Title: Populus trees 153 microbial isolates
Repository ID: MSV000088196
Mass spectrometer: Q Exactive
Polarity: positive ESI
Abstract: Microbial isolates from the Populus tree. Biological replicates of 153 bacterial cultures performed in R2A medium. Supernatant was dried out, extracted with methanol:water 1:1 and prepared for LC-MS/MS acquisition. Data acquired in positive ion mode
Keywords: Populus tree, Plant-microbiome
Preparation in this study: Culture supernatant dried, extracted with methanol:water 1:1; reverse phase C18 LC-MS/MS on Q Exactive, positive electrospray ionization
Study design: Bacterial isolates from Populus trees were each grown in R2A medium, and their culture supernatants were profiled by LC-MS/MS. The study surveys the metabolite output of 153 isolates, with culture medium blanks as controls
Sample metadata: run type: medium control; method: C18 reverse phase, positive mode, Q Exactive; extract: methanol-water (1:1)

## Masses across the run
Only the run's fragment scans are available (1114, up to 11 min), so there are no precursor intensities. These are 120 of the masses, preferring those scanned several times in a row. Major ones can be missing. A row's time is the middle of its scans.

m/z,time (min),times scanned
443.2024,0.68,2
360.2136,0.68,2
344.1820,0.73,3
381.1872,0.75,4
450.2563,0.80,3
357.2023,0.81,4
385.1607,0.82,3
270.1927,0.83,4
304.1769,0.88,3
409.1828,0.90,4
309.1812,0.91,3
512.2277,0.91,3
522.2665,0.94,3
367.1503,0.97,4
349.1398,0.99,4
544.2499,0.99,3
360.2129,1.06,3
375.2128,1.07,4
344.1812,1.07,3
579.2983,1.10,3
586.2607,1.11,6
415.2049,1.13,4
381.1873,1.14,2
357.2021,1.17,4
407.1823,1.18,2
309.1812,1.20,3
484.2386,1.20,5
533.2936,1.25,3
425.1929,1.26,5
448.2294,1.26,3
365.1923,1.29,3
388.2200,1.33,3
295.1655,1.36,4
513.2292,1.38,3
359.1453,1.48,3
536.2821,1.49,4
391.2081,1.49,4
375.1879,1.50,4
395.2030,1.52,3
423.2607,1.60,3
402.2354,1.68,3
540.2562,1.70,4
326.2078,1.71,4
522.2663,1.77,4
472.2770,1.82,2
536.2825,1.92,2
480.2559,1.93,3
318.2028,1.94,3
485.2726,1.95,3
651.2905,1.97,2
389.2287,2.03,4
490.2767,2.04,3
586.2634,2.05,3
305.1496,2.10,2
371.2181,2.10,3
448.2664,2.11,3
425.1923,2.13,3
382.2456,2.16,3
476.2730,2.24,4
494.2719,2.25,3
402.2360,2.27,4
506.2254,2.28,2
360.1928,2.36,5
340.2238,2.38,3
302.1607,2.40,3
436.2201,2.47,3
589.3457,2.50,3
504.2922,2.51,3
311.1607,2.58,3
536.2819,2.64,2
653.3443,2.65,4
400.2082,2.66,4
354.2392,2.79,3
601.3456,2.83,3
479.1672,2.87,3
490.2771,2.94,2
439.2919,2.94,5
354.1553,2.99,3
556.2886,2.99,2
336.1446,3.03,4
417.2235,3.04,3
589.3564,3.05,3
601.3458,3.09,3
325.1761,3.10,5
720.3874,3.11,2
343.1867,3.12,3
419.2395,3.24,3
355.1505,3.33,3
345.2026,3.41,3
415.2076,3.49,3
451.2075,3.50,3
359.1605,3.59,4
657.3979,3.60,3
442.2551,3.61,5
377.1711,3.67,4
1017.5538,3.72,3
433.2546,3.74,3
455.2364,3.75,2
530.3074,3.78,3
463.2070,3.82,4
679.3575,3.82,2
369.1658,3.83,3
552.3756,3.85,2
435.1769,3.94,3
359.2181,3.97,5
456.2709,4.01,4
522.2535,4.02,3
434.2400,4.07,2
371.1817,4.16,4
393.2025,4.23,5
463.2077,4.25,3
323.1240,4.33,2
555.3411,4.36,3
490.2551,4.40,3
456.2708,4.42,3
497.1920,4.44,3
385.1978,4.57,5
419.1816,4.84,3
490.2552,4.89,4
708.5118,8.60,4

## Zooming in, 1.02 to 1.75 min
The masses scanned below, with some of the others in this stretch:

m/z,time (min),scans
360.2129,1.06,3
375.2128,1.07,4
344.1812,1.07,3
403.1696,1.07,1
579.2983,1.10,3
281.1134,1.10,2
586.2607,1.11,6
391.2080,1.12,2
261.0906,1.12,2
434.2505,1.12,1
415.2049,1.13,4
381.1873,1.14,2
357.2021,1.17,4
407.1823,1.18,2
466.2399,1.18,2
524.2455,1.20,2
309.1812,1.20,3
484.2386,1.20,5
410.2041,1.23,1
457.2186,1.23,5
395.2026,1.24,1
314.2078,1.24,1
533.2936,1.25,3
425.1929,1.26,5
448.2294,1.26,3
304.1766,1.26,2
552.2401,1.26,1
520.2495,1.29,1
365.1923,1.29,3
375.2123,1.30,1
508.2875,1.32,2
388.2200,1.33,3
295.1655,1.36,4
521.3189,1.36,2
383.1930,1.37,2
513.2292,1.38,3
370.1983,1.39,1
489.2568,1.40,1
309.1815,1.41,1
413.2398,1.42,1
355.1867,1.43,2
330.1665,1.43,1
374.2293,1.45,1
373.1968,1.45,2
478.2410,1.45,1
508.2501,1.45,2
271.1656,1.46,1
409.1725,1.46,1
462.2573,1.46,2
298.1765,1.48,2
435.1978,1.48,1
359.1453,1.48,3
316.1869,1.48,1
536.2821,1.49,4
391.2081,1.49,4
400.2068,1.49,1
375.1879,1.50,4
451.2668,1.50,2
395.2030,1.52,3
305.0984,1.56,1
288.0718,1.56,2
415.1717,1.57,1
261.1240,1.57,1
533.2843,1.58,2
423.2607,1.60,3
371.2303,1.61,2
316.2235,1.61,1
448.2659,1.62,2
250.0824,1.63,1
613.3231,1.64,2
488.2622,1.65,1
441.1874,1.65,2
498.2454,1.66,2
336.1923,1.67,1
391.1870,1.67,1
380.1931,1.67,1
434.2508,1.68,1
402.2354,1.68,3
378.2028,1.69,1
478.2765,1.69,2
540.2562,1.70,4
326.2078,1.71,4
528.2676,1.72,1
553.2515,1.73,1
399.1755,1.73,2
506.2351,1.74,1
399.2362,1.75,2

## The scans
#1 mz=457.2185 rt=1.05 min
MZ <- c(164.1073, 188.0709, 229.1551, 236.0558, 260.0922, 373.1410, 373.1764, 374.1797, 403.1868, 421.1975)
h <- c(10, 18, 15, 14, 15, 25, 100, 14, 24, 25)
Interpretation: Best ion formula, uncertain: C21H33N2O9+. This scan alone may not settle the call. Estimated probability 0.62.
Peak formulas, by exact mass:
164.1073 C10H14NO+
188.0709 C11H10NO2+
229.1551 C11H21N2O3+
236.0558 C11H10NO5+
373.1410 C19H21N2O6+
373.1764 C20H25N2O5+
403.1868 C21H27N2O6+ (3 H2O lost)
421.1975 C21H29N2O7+ (2 H2O lost)

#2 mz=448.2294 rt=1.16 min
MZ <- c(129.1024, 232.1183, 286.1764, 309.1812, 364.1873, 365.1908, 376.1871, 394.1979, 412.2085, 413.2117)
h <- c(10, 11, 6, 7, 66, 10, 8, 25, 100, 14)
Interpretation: Likely formula C19H33N3O9 ([M+H]+, ion C19H34N3O9+). Estimated probability 0.96. Class: Carboxylic acids and derivatives.
Peak formulas, by exact mass:
232.1183 C10H18NO5+
286.1764 C13H24N3O4+
309.1812 C16H25N2O4+
364.1873 C18H26N3O5+
376.1871 C19H26N3O5+
394.1979 C19H28N3O6+ (3 H2O lost)
412.2085 C19H30N3O7+ (2 H2O lost)

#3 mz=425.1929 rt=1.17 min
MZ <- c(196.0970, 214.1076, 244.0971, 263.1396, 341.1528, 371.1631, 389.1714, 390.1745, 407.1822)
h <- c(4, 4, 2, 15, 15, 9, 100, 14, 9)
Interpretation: Likely formula C20H28N2O8 ([M+H]+, ion C20H29N2O8+). Estimated probability 0.95. Class: Carboxylic acids and derivatives.
Possible structures for C20H28N2O8 [M+H]+ (probability):
0.07 O=C(O)C(Cc1ccccc1)NC(=O)C1CCCN1CC(=O)C(O)C(O)C(O)CO (in silico)
0.06 O=C(O)C(Cc1ccccc1)NC(=O)C1CCCN1CC1(O)OC(CO)C(O)C1O (in silico)
0.87 other
Peak formulas, by exact mass:
214.1076 C10H16NO4+
263.1396 C14H19N2O3+
389.1714 C20H25N2O6+ (2 H2O lost)
407.1822 C20H27N2O7+ (H2O lost)

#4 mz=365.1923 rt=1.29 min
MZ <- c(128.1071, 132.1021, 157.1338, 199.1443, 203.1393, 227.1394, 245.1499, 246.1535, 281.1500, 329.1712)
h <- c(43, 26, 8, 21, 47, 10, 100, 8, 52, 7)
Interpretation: Likely formula C15H28N2O8 ([M+H]+, ion C15H29N2O8+). Estimated probability 0.90.
Peak formulas, by exact mass:
128.1071 C7H14NO+
132.1021 C6H14NO2+
157.1338 C8H17N2O+
199.1443 C10H19N2O2+
203.1393 C9H19N2O3+
227.1394 C11H19N2O3+
245.1499 C11H21N2O4+
281.1500 C14H21N2O4+
329.1712 C15H25N2O6+ (2 H2O lost)

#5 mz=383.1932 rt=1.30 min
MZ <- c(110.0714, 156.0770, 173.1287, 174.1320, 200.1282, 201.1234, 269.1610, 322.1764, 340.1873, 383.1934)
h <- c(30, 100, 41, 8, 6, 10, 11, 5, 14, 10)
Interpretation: Likely formula C17H26N4O6 ([M+H]+, ion C17H27N4O6+). Estimated probability 0.96.
Possible structures for C17H26N4O6 [M+H]+ (probability):
0.14 CC(C)CC(NC(=O)CCCC(=O)O)C(=O)NC(Cc1cnc[nH]1)C(=O)O (in silico)
0.86 other
Peak formulas, by exact mass:
110.0714 C5H8N3+
156.0770 C6H10N3O2+
173.1287 C8H17N2O2+
200.1282 C10H18NO3+
201.1234 C9H17N2O3+
269.1610 C12H21N4O3+
322.1764 C16H24N3O4+ (CH3NO2 lost)
340.1873 C16H26N3O5+ (HNCO lost)
383.1934 precursor

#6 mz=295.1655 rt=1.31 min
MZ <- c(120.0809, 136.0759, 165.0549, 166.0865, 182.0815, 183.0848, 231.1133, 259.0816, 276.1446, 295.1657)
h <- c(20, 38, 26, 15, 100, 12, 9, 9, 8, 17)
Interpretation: Likely formula C15H22N2O4 ([M+H]+, ion C15H23N2O4+). Estimated probability 0.96. Class: Carboxylic acids and derivatives.
Possible structures for C15H22N2O4 [M+H]+ (probability):
0.08 H-Leu-Tyr-OH, CC(C)CC(N)C(=O)NC(Cc1ccc(O)cc1)C(=O)O
0.07 Ile-Tyr, CCC(C)C(N)C(=O)NC(Cc1ccc(O)cc1)C(=O)O
0.05 2-(6-aminohexanoylamino)-3-(4-hydroxyphenyl)propanoic acid, NCCCCCC(=O)NC(Cc1ccc(O)cc1)C(=O)O
0.80 other
Peak formulas, by exact mass:
136.0759 C8H10NO+
165.0549 C9H9O3+
166.0865 C9H12NO2+
182.0815 C9H12NO3+
231.1133 C13H15N2O2+
295.1657 precursor

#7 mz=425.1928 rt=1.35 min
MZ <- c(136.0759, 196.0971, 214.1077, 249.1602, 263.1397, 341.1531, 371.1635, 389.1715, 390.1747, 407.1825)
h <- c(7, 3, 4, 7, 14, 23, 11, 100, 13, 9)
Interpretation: Likely formula C20H28N2O8 ([M+H]+, ion C20H29N2O8+). Estimated probability 0.95. Class: Carboxylic acids and derivatives.
Possible structures for C20H28N2O8 [M+H]+ (probability):
0.07 O=C(O)C(Cc1ccccc1)NC(=O)C1CCCN1CC(=O)C(O)C(O)C(O)CO (in silico)
0.06 O=C(O)C(Cc1ccccc1)NC(=O)C1CCCN1CC1(O)OC(CO)C(O)C1O (in silico)
0.87 other
Peak formulas, by exact mass:
136.0759 C8H10NO+
249.1602 C14H21N2O2+
263.1397 C14H19N2O3+
389.1715 C20H25N2O6+ (2 H2O lost)
407.1825 C20H27N2O7+ (H2O lost)

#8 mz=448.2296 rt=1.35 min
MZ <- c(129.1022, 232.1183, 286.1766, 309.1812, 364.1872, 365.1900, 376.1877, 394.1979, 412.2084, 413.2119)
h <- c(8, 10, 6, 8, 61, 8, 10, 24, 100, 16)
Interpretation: Likely formula C19H33N3O9 ([M+H]+, ion C19H34N3O9+). Estimated probability 0.96. Class: Carboxylic acids and derivatives.
Peak formulas, by exact mass:
232.1183 C10H18NO5+
286.1766 C13H24N3O4+
309.1812 C16H25N2O4+
364.1872 C18H26N3O5+
376.1877 C19H26N3O5+
394.1979 C19H28N3O6+ (3 H2O lost)
412.2084 C19H30N3O7+ (2 H2O lost)

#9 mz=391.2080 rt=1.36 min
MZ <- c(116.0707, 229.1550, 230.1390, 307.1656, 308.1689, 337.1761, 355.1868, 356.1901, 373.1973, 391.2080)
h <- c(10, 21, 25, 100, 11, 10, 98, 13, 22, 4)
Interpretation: Likely formula C17H30N2O8 ([M+H]+, ion C17H31N2O8+). Estimated probability 0.97. Class: Carboxylic acids and derivatives.
Possible structures for C17H30N2O8 [M+H]+ (probability):
0.15 CC(C)CC(NCC(=O)C(O)C(O)C(O)CO)C(=O)N1CCCC1C(=O)O (in silico)
0.85 other
Peak formulas, by exact mass:
116.0707 C5H10NO2+
229.1550 C11H21N2O3+
230.1390 C11H20NO4+
307.1656 C16H23N2O4+
337.1761 C17H25N2O5+ (3 H2O lost)
355.1868 C17H27N2O6+ (2 H2O lost)
373.1973 C17H29N2O7+ (H2O lost)
391.2080 precursor

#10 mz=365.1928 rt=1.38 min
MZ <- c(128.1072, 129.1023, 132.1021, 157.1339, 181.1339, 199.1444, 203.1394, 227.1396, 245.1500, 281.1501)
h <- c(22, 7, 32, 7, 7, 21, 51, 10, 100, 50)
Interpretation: Likely formula C15H28N2O8 ([M+H]+, ion C15H29N2O8+). Estimated probability 0.90.
Peak formulas, by exact mass:
128.1072 C7H14NO+
132.1021 C6H14NO2+
157.1339 C8H17N2O+
181.1339 C10H17N2O+
199.1444 C10H19N2O2+
203.1394 C9H19N2O3+
227.1396 C11H19N2O3+
245.1500 C11H21N2O4+
281.1501 C14H21N2O4+

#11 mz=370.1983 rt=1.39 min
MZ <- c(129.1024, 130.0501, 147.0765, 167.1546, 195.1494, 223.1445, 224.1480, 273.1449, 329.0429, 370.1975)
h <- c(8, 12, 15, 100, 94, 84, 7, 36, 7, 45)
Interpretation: Likely formula C17H27N3O6 ([M+H]+, ion C17H28N3O6+). Estimated probability 0.89.
Peak formulas, by exact mass:
130.0501 C5H8NO3+
147.0765 C5H11N2O3+
167.1546 C10H19N2+
195.1494 C11H19N2O+
223.1445 C12H19N2O2+
273.1449 C12H21N2O5+ (C5H7NO lost)
370.1975 precursor

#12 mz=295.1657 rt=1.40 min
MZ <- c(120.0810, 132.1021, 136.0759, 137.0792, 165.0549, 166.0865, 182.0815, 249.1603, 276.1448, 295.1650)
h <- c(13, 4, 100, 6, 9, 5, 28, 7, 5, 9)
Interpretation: Likely formula C15H22N2O4 ([M+H]+, ion C15H23N2O4+). Estimated probability 0.94. Class: Carboxylic acids and derivatives.
Possible structures for C15H22N2O4 [M+H]+ (probability):
0.08 H-Leu-Tyr-OH, CC(C)CC(N)C(=O)NC(Cc1ccc(O)cc1)C(=O)O
0.07 Ile-Tyr, CCC(C)C(N)C(=O)NC(Cc1ccc(O)cc1)C(=O)O
0.05 2-(6-aminohexanoylamino)-3-(4-hydroxyphenyl)propanoic acid, NCCCCCC(=O)NC(Cc1ccc(O)cc1)C(=O)O
0.80 other
Peak formulas, by exact mass:
132.1021 C6H14NO2+
136.0759 C8H10NO+
165.0549 C9H9O3+
166.0865 C9H12NO2+
182.0815 C9H12NO3+
249.1603 C14H21N2O2+ (CH2O2 lost)
295.1650 precursor

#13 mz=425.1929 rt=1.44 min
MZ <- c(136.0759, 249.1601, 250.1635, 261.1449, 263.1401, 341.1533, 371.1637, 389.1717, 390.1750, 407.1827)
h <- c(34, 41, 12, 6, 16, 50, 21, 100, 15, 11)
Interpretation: Likely formula C20H28N2O8 ([M+H]+, ion C20H29N2O8+). Estimated probability 0.91. Class: Carboxylic acids and derivatives.
Possible structures for C20H28N2O8 [M+H]+ (probability):
0.07 O=C(O)C(Cc1ccccc1)NC(=O)C1CCCN1CC(=O)C(O)C(O)C(O)CO (in silico)
0.06 O=C(O)C(Cc1ccccc1)NC(=O)C1CCCN1CC1(O)OC(CO)C(O)C1O (in silico)
0.87 other
Peak formulas, by exact mass:
136.0759 C8H10NO+
249.1601 C14H21N2O2+
261.1449 C11H21N2O5+
263.1401 C14H19N2O3+
389.1717 C20H25N2O6+ (2 H2O lost)
407.1827 C20H27N2O7+ (H2O lost)

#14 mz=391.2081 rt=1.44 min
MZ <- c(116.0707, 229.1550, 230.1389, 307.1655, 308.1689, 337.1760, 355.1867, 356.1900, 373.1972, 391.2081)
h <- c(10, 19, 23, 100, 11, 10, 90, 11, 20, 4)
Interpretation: Likely formula C17H30N2O8 ([M+H]+, ion C17H31N2O8+). Estimated probability 0.97. Class: Carboxylic acids and derivatives.
Possible structures for C17H30N2O8 [M+H]+ (probability):
0.15 CC(C)CC(NCC(=O)C(O)C(O)C(O)CO)C(=O)N1CCCC1C(=O)O (in silico)
0.85 other
Peak formulas, by exact mass:
116.0707 C5H10NO2+
229.1550 C11H21N2O3+
230.1389 C11H20NO4+
307.1655 C16H23N2O4+
337.1760 C17H25N2O5+ (3 H2O lost)
355.1867 C17H27N2O6+ (2 H2O lost)
373.1972 C17H29N2O7+ (H2O lost)
391.2081 precursor

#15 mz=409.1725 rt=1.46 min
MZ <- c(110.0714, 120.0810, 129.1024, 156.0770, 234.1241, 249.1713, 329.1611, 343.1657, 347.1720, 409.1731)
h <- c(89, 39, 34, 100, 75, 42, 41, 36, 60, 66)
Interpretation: Best ion formula, uncertain: C18H25N4O7+. Estimated probability 0.57.
Peak formulas, by exact mass:
110.0714 C5H8N3+
156.0770 C6H10N3O2+
234.1241 C12H16N3O2+
249.1713 C13H21N4O+
329.1611 C17H21N4O3+ (CH4O4 lost)
347.1720 C17H23N4O4+ (CH2O3 lost)
409.1731 precursor

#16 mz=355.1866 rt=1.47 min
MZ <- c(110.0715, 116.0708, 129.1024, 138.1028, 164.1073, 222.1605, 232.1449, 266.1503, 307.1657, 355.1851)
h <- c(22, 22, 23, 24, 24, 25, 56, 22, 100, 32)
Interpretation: Best ion formula, uncertain: C17H27N2O6+. This scan alone may not settle the call. Estimated probability 0.79.
Peak formulas, by exact mass:
116.0708 C5H10NO2+
164.1073 C10H14NO+
307.1657 C16H23N2O4+ (CH4O2 lost)
355.1851 precursor

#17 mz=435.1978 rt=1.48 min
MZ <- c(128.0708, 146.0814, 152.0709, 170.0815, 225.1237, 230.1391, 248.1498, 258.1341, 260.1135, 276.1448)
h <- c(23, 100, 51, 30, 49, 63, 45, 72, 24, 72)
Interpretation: Candidate ion formulas, none certain: C18H31N2O10+, score 0.72. Assuming C18H31N2O10+: fragments: 276.1448 C12H22NO6+, 260.1135 C11H18NO6+, 258.1341 C12H20NO5+, 248.1498 C11H22NO5+, 230.1391 C11H20NO4+, 225.1237 C11H17N2O3+, 170.0815 C8H12NO3+, 152.0709 C8H10NO2+, 146.0814 C6H12NO3+, 128.0708 C6H10NO2+.

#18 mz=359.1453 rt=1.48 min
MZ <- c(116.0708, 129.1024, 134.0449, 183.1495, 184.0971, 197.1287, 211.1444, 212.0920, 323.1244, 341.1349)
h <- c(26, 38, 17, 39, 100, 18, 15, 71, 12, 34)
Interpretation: Likely formula C15H22N2O8 ([M+H]+, ion C15H23N2O8+). Estimated probability 0.99. Class: Carboxylic acids and derivatives.
Peak formulas, by exact mass:
116.0708 C5H10NO2+
134.0449 C4H8NO4+
183.1495 C10H19N2O+
184.0971 C9H14NO3+
197.1287 C10H17N2O2+
211.1444 C11H19N2O2+
212.0920 C10H14NO4+
323.1244 C15H19N2O6+ (2 H2O lost)
341.1349 C15H21N2O7+ (H2O lost)

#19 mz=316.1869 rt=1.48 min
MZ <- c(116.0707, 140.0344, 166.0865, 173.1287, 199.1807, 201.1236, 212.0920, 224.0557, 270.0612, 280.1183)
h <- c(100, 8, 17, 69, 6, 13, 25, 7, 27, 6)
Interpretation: [M+H]+ of C14H25N3O5; a weak lead is Leu-Ser-Pro, CC(C)CC(N)C(=O)NC(CO)C(=O)N1CCCC1C(=O)O or something close to it. Estimated probability 0.51. Class: Carboxylic acids and derivatives.
Peak formulas, by exact mass:
116.0707 C5H10NO2+
140.0344 C6H6NO3+
166.0865 C9H12NO2+
173.1287 C8H17N2O2+
199.1807 C11H23N2O+
201.1236 C9H17N2O3+
212.0920 C10H14NO4+

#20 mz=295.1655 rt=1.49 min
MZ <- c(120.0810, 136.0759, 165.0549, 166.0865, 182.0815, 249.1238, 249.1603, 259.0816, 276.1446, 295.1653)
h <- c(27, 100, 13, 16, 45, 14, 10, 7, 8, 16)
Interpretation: Likely formula C15H22N2O4 ([M+H]+, ion C15H23N2O4+). Estimated probability 0.93. Class: Carboxylic acids and derivatives.
Possible structures for C15H22N2O4 [M+H]+ (probability):
0.08 H-Leu-Tyr-OH, CC(C)CC(N)C(=O)NC(Cc1ccc(O)cc1)C(=O)O
0.07 Ile-Tyr, CCC(C)C(N)C(=O)NC(Cc1ccc(O)cc1)C(=O)O
0.05 2-(6-aminohexanoylamino)-3-(4-hydroxyphenyl)propanoic acid, NCCCCCC(=O)NC(Cc1ccc(O)cc1)C(=O)O
0.80 other
Peak formulas, by exact mass:
136.0759 C8H10NO+
165.0549 C9H9O3+
166.0865 C9H12NO2+
182.0815 C9H12NO3+
249.1238 C13H17N2O3+ (C2H6O lost)
249.1603 C14H21N2O2+ (CH2O2 lost)
295.1653 precursor

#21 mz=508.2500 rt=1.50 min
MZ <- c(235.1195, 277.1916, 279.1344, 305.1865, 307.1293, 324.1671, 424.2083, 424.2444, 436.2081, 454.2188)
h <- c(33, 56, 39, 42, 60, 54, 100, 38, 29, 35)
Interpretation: Losses from the precursor: 3 H2O to 454.2188.

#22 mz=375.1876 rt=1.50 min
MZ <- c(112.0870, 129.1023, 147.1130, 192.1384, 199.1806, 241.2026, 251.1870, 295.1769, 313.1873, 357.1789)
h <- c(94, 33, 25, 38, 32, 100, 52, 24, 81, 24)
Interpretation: Likely formula C15H26N4O7 ([M+H]+, ion C15H27N4O7+). This scan alone may not settle the call. Estimated probability 0.86.
Peak formulas, by exact mass:
112.0870 C5H10N3+
147.1130 C6H15N2O2+
192.1384 C12H18NO+
199.1806 C11H23N2O+
241.2026 C12H25N4O+
251.1870 C13H23N4O+
295.1769 C14H23N4O3+ (CH4O4 lost)
313.1873 C14H25N4O4+ (CH2O3 lost)

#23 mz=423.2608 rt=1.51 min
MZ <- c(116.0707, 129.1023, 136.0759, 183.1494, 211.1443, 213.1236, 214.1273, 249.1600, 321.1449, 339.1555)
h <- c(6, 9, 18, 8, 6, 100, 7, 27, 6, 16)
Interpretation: Likely formula C21H34N4O5 ([M+H]+, ion C21H35N4O5+). Estimated probability 0.97. Class: Polypeptides.
Possible structures for C21H34N4O5 [M+H]+ (probability):
0.07 CCC(C)C(NC(=O)C1CCCN1)C(=O)N1CCCC1C(=O)N1CCCC1C(=O)O (in silico)
0.05 CC(C)CC(NC(=O)C1CCCN1)C(=O)N1CCCC1C(=O)N1CCCC1C(=O)O (in silico)
0.88 other
Peak formulas, by exact mass:
116.0707 C5H10NO2+
136.0759 C8H10NO+
183.1494 C10H19N2O+
211.1443 C11H19N2O2+
213.1236 C10H17N2O3+
249.1600 C14H21N2O2+
321.1449 C16H21N2O5+

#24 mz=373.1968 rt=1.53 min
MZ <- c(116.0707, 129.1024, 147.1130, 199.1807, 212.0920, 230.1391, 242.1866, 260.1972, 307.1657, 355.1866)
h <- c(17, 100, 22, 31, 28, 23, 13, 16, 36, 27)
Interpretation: Appears at about the same time as scan 9, and the two masses fit one molecule, C17H30N2O8, as [M+H]+ there and [M+H-H2O]+ here. The ion is then C17H29N2O7+.
Peak formulas, by exact mass:
116.0707 C5H10NO2+
147.1130 C6H15N2O2+
199.1807 C11H23N2O+
212.0920 C10H14NO4+
230.1391 C11H20NO4+
307.1657 C16H23N2O4+
355.1866 C17H27N2O6+ (H2O lost)

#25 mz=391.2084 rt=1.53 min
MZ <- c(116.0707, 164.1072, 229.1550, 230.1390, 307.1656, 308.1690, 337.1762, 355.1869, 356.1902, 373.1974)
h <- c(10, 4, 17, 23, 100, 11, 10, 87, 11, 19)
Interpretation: Likely formula C17H30N2O8 ([M+H]+, ion C17H31N2O8+). Estimated probability 0.97. Class: Carboxylic acids and derivatives.
Possible structures for C17H30N2O8 [M+H]+ (probability):
0.15 CC(C)CC(NCC(=O)C(O)C(O)C(O)CO)C(=O)N1CCCC1C(=O)O (in silico)
0.85 other
Peak formulas, by exact mass:
116.0707 C5H10NO2+
229.1550 C11H21N2O3+
230.1390 C11H20NO4+
307.1656 C16H23N2O4+
337.1762 C17H25N2O5+ (3 H2O lost)
355.1869 C17H27N2O6+ (2 H2O lost)
373.1974 C17H29N2O7+ (H2O lost)

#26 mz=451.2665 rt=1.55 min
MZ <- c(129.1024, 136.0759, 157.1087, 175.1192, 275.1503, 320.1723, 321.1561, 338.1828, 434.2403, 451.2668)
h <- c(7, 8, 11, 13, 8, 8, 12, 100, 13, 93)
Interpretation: [M+H]+ of C21H34N6O5; a weak lead is Arg-Tyr-Ile, CCC(C)C(NC(=O)C(Cc1ccc(O)cc1)NC(=O)C(N)CCCN=C(N)N)C(=O)O or something close to it. Estimated probability 0.52. Class: Polypeptides.
Possible structures for C21H34N6O5 [M+H]+ (probability):
0.05 Arg-Tyr-Ile, CCC(C)C(NC(=O)C(Cc1ccc(O)cc1)NC(=O)C(N)CCCN=C(N)N)C(=O)O
0.05 Arg-Tyr-Leu, CC(C)CC(NC(=O)C(Cc1ccc(O)cc1)NC(=O)C(N)CCCN=C(N)N)C(=O)O
0.90 other
Peak formulas, by exact mass:
136.0759 C8H10NO+
157.1087 C6H13N4O+
175.1192 C6H15N4O2+
275.1503 C14H19N4O2+
320.1723 C15H22N5O3+
321.1561 C15H21N4O4+
338.1828 C15H24N5O4+
434.2403 C21H32N5O5+ (NH3 lost)
451.2668 precursor

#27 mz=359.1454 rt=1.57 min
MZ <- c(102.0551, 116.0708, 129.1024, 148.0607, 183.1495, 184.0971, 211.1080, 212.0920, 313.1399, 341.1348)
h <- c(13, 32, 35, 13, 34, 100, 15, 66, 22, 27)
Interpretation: Likely formula C15H22N2O8 ([M+H]+, ion C15H23N2O8+). Estimated probability 0.98. Class: Carboxylic acids and derivatives.
Peak formulas, by exact mass:
102.0551 C4H8NO2+
116.0708 C5H10NO2+
148.0607 C5H10NO4+
183.1495 C10H19N2O+
184.0971 C9H14NO3+
211.1080 C10H15N2O3+
212.0920 C10H14NO4+
313.1399 C14H21N2O6+ (CH2O2 lost)
341.1348 C15H21N2O7+ (H2O lost)

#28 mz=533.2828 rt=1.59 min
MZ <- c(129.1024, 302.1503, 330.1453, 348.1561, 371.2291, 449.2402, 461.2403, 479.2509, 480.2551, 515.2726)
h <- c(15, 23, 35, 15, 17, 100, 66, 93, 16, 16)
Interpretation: Losses from the precursor: H2O to 515.2726, 3 H2O to 479.2509, C6H10O5 to 371.2291.

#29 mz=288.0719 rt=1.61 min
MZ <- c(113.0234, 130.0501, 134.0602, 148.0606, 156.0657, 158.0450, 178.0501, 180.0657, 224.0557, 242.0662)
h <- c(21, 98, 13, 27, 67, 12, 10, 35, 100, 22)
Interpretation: Ion formula C11H14NO8+; adduct and structure open. Estimated probability 1.00. Class: Carboxylic acids and derivatives.
Peak formulas, by exact mass:
113.0234 C5H5O3+
130.0501 C5H8NO3+
134.0602 C8H8NO+
148.0606 C5H10NO4+
156.0657 C7H10NO3+
158.0450 C6H8NO4+
178.0501 C9H8NO3+
180.0657 C9H10NO3+
224.0557 C10H10NO5+ (CH2O2 + H2O lost)
242.0662 C10H12NO6+ (CH2O2 lost)

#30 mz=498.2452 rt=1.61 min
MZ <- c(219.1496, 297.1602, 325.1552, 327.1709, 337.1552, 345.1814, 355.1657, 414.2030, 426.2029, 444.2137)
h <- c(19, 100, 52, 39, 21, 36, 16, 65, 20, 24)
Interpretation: Losses from the precursor: 3 H2O to 444.2137.

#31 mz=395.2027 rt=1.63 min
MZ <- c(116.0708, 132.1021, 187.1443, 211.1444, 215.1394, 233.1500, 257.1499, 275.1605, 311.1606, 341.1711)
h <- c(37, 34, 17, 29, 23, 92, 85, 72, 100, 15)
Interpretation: Best ion formula, uncertain: C16H31N2O9+. Estimated probability 0.53.
Peak formulas, by exact mass:
116.0708 C5H10NO2+
132.1021 C6H14NO2+
187.1443 C9H19N2O2+
211.1444 C11H19N2O2+
215.1394 C10H19N2O3+
233.1500 C10H21N2O4+
257.1499 C12H21N2O4+
275.1605 C12H23N2O5+
311.1606 C15H23N2O5+
341.1711 C16H25N2O6+ (3 H2O lost)

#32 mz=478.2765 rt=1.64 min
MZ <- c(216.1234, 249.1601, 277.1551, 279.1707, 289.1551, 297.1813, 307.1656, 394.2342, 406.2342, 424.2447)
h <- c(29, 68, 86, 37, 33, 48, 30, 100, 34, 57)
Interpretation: Likely formula C21H39N3O9 ([M+H]+, ion C21H40N3O9+). Estimated probability 0.72.
Possible structures for C21H39N3O9 [M+H]+ (probability):
0.12 CC(C)C(NC(=O)C(NC(=O)C(NCC(=O)C(O)C(O)C(O)CO)C(C)C)C(C)C)C(=O)O (in silico)
0.88 other
Peak formulas, by exact mass:
216.1234 C10H18NO4+
249.1601 C14H21N2O2+
297.1813 C15H25N2O4+
394.2342 C20H32N3O5+
406.2342 C21H32N3O5+
424.2447 C21H34N3O6+ (3 H2O lost)

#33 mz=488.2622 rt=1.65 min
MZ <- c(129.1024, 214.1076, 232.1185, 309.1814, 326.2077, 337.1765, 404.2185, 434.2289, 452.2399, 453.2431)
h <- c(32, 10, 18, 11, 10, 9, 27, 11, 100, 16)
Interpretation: Best ion formula, uncertain: C22H38N3O9+. Estimated probability 0.53.
Peak formulas, by exact mass:
214.1076 C10H16NO4+
232.1185 C10H18NO5+
309.1814 C16H25N2O4+
326.2077 C16H28N3O4+
337.1765 C17H25N2O5+
404.2185 C21H30N3O5+
434.2289 C22H32N3O6+ (3 H2O lost)
452.2399 C22H34N3O7+ (2 H2O lost)

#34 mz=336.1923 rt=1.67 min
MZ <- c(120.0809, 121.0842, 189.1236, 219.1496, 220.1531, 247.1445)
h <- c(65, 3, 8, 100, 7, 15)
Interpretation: [M+H]+ of C17H25N3O4; a weak lead is Phe-Val-Ala, CC(NC(=O)C(NC(=O)C(N)Cc1ccccc1)C(C)C)C(=O)O or something close to it. Estimated probability 0.51.
Possible structures for C17H25N3O4 [M+H]+ (probability):
0.35 Phe-Val-Ala, CC(NC(=O)C(NC(=O)C(N)Cc1ccccc1)C(C)C)C(=O)O
0.65 other
Peak formulas, by exact mass:
189.1236 C8H17N2O3+
219.1496 C13H19N2O+
247.1445 C14H19N2O2+ (C3H7NO2 lost)

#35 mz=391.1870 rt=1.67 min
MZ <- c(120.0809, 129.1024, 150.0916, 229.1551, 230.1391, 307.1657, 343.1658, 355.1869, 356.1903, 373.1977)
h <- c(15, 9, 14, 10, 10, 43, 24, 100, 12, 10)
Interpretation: Best ion formula, uncertain: C20H27N2O6+.

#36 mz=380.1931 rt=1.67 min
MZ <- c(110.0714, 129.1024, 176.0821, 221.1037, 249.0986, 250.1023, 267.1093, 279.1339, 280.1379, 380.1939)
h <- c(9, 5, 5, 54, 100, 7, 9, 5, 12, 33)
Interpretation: Likely formula C17H25N5O5 ([M+H]+, ion C17H26N5O5+). Estimated probability 0.86. Class: Polypeptides.
Peak formulas, by exact mass:
110.0714 C5H8N3+
176.0821 C9H10N3O+
221.1037 C10H13N4O2+
249.0986 C11H13N4O3+
267.1093 C11H15N4O4+
279.1339 C14H19N2O4+
380.1939 precursor

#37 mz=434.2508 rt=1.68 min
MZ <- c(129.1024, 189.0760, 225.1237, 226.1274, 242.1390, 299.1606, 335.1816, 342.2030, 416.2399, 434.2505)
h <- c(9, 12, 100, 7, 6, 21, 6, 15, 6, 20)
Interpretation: Best ion formula, uncertain: C19H36N3O8+. Estimated probability 0.67.
Peak formulas, by exact mass:
189.0760 C8H13O5+
225.1237 C11H17N2O3+
242.1390 C12H20NO4+
299.1606 C14H23N2O5+
335.1816 C14H27N2O7+ (C5H9NO lost)
342.2030 C16H28N3O5+ (C3H8O3 lost)
416.2399 C19H34N3O7+ (H2O lost)
434.2505 precursor

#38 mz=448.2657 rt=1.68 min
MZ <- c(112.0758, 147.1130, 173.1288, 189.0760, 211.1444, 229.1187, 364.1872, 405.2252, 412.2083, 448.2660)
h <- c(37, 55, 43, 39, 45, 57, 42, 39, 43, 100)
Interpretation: Candidate ion formulas, none certain: C20H38N3O8+, score 0.77. If right, neutral C20H37N3O8, [M+H]+. Assuming C20H38N3O8+: assigned product ions: 405.2252 C18H33N2O8+, 364.1872 C18H26N3O5+, 229.1187 C10H17N2O4+, 211.1444 C11H19N2O2+, 189.0760 C8H13O5+, 173.1288 C8H17N2O2+, 147.1130 C6H15N2O2+, 112.0758 C6H10NO+.

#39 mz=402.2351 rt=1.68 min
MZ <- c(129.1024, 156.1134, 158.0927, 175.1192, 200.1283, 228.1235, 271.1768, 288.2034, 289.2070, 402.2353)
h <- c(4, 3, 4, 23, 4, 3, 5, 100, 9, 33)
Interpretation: Likely formula C17H31N5O6 ([M+H]+, ion C17H32N5O6+). This scan alone may not settle the call. Estimated probability 0.78.
Peak formulas, by exact mass:
158.0927 C6H12N3O2+
175.1192 C6H15N4O2+
271.1768 C12H23N4O3+
288.2034 C12H26N5O3+
402.2353 precursor

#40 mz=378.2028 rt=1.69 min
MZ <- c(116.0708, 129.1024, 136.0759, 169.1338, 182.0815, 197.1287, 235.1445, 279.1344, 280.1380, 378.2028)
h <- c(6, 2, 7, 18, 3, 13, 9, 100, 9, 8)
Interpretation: [M+H]+ of C19H27N3O5; a weak lead is Val-Pro-Tyr, CC(C)C(N)C(=O)N1CCCC1C(=O)NC(Cc1ccc(O)cc1)C(=O)O or something close to it. Estimated probability 0.65. Class: Carboxylic acids and derivatives.
Peak formulas, by exact mass:
116.0708 C5H10NO2+
136.0759 C8H10NO+
169.1338 C9H17N2O+
197.1287 C10H17N2O2+
235.1445 C13H19N2O2+
279.1344 C14H19N2O4+ (C5H9NO lost)
378.2028 precursor

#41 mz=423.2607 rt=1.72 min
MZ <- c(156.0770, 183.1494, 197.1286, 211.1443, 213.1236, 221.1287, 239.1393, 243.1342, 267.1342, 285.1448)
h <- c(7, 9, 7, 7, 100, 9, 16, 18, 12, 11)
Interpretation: Likely formula C21H34N4O5 ([M+H]+, ion C21H35N4O5+). Estimated probability 1.00. Class: Polypeptides.
Peak formulas, by exact mass:
156.0770 C6H10N3O2+
183.1494 C10H19N2O+
197.1286 C10H17N2O2+
211.1443 C11H19N2O2+
213.1236 C10H17N2O3+
221.1287 C12H17N2O2+
239.1393 C12H19N2O3+
243.1342 C11H19N2O4+
267.1342 C13H19N2O4+
285.1448 C13H21N2O5+

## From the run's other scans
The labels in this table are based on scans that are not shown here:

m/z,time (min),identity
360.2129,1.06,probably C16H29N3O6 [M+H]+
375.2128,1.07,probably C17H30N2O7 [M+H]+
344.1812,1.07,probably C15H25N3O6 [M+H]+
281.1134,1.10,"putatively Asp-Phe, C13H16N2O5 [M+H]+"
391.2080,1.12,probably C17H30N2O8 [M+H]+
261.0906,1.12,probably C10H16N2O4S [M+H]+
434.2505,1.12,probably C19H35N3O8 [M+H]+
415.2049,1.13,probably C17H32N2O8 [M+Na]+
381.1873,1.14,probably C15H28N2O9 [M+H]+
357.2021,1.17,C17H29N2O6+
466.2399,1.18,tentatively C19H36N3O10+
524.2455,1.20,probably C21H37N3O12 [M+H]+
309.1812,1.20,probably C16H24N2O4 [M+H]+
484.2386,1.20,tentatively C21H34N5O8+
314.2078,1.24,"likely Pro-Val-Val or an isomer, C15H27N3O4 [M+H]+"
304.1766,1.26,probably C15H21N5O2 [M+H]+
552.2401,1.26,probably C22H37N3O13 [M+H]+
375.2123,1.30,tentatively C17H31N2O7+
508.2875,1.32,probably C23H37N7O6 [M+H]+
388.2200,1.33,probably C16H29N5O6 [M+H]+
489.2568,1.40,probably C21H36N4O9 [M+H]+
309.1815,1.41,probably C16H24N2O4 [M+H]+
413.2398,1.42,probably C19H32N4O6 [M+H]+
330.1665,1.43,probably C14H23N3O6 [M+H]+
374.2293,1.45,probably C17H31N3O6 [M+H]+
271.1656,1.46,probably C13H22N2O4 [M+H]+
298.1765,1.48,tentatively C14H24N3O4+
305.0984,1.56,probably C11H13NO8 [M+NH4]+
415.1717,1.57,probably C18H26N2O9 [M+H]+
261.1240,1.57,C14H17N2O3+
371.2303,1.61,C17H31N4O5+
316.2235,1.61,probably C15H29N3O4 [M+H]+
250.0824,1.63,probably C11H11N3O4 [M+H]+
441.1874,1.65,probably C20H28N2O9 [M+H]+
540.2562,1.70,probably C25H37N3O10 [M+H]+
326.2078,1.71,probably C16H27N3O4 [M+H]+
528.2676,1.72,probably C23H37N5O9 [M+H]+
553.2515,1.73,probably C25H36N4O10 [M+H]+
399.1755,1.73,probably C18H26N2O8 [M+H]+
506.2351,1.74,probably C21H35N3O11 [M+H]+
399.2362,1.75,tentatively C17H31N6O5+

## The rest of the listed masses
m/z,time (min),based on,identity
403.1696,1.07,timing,probably [M+Na]+ of the molecule that gives 381.1873 (C15H28N2O9)
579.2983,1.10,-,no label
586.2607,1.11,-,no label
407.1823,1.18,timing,probably [M+H-H2O]+ of the molecule that gives 425.1929 (C20H28N2O8)
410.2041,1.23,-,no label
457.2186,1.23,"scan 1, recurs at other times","tentatively C21H33N2O9+ (perhaps background, or a peak's tail)"
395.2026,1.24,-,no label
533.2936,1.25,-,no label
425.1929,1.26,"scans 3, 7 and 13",probably C20H28N2O8 [M+H]+
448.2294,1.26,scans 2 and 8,probably C19H33N3O9 [M+H]+
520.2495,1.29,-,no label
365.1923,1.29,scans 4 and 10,probably C15H28N2O8 [M+H]+
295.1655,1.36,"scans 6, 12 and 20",probably C15H22N2O4 [M+H]+
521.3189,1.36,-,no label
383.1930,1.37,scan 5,probably C17H26N4O6 [M+H]+
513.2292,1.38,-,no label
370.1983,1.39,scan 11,probably C17H27N3O6 [M+H]+
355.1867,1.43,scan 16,tentatively C17H27N2O6+
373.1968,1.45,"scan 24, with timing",probably [M+H-H2O]+ of the molecule that gives 391.2081 (C17H30N2O8)
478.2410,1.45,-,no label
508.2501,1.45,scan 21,no label
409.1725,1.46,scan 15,tentatively C18H25N4O7+
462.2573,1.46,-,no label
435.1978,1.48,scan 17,no label
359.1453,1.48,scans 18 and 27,probably C15H22N2O8 [M+H]+
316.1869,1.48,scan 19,"tentatively Leu-Ser-Pro or an isomer, C14H25N3O5 [M+H]+"
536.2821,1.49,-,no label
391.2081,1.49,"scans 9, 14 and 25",probably C17H30N2O8 [M+H]+
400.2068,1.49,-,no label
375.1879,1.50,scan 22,probably C15H26N4O7 [M+H]+
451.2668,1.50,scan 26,"tentatively Arg-Tyr-Ile or an isomer, C21H34N6O5 [M+H]+"
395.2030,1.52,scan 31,tentatively C16H31N2O9+
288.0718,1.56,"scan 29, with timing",probably [M+H]+ of the molecule that gives 305.0984 (C11H13NO8)
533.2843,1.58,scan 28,no label
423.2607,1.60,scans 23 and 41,probably C21H34N4O5 [M+H]+
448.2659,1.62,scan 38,no label
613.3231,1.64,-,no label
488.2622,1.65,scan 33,tentatively C22H38N3O9+
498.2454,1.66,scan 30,no label
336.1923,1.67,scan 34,"tentatively Phe-Val-Ala or an isomer, C17H25N3O4 [M+H]+"
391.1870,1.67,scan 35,tentatively C20H27N2O6+
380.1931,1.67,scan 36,probably C17H25N5O5 [M+H]+
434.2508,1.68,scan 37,tentatively C19H36N3O8+
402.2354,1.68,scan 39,probably C17H31N5O6 [M+H]+
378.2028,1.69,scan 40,"tentatively Val-Pro-Tyr or an isomer, C19H27N3O5 [M+H]+"
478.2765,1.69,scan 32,probably C21H39N3O9 [M+H]+

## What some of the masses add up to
- At 1.14 min, 2 masses probably come from one molecule, C15H28N2O9: 381.1873 [M+H]+ and 403.1696 [M+Na]+.
- At 1.26 min, 2 masses probably come from one molecule, C20H28N2O8: 425.1929 [M+H]+ and 407.1823 [M+H-H2O]+.
- At 1.49 min, 2 masses probably come from one molecule, C17H30N2O8: 391.2081 [M+H]+ and 373.1968 [M+H-H2O]+.
- At 1.56 min, 2 masses probably come from one molecule, C11H13NO8: 305.0984 [M+NH4]+ and 288.0718 [M+H]+.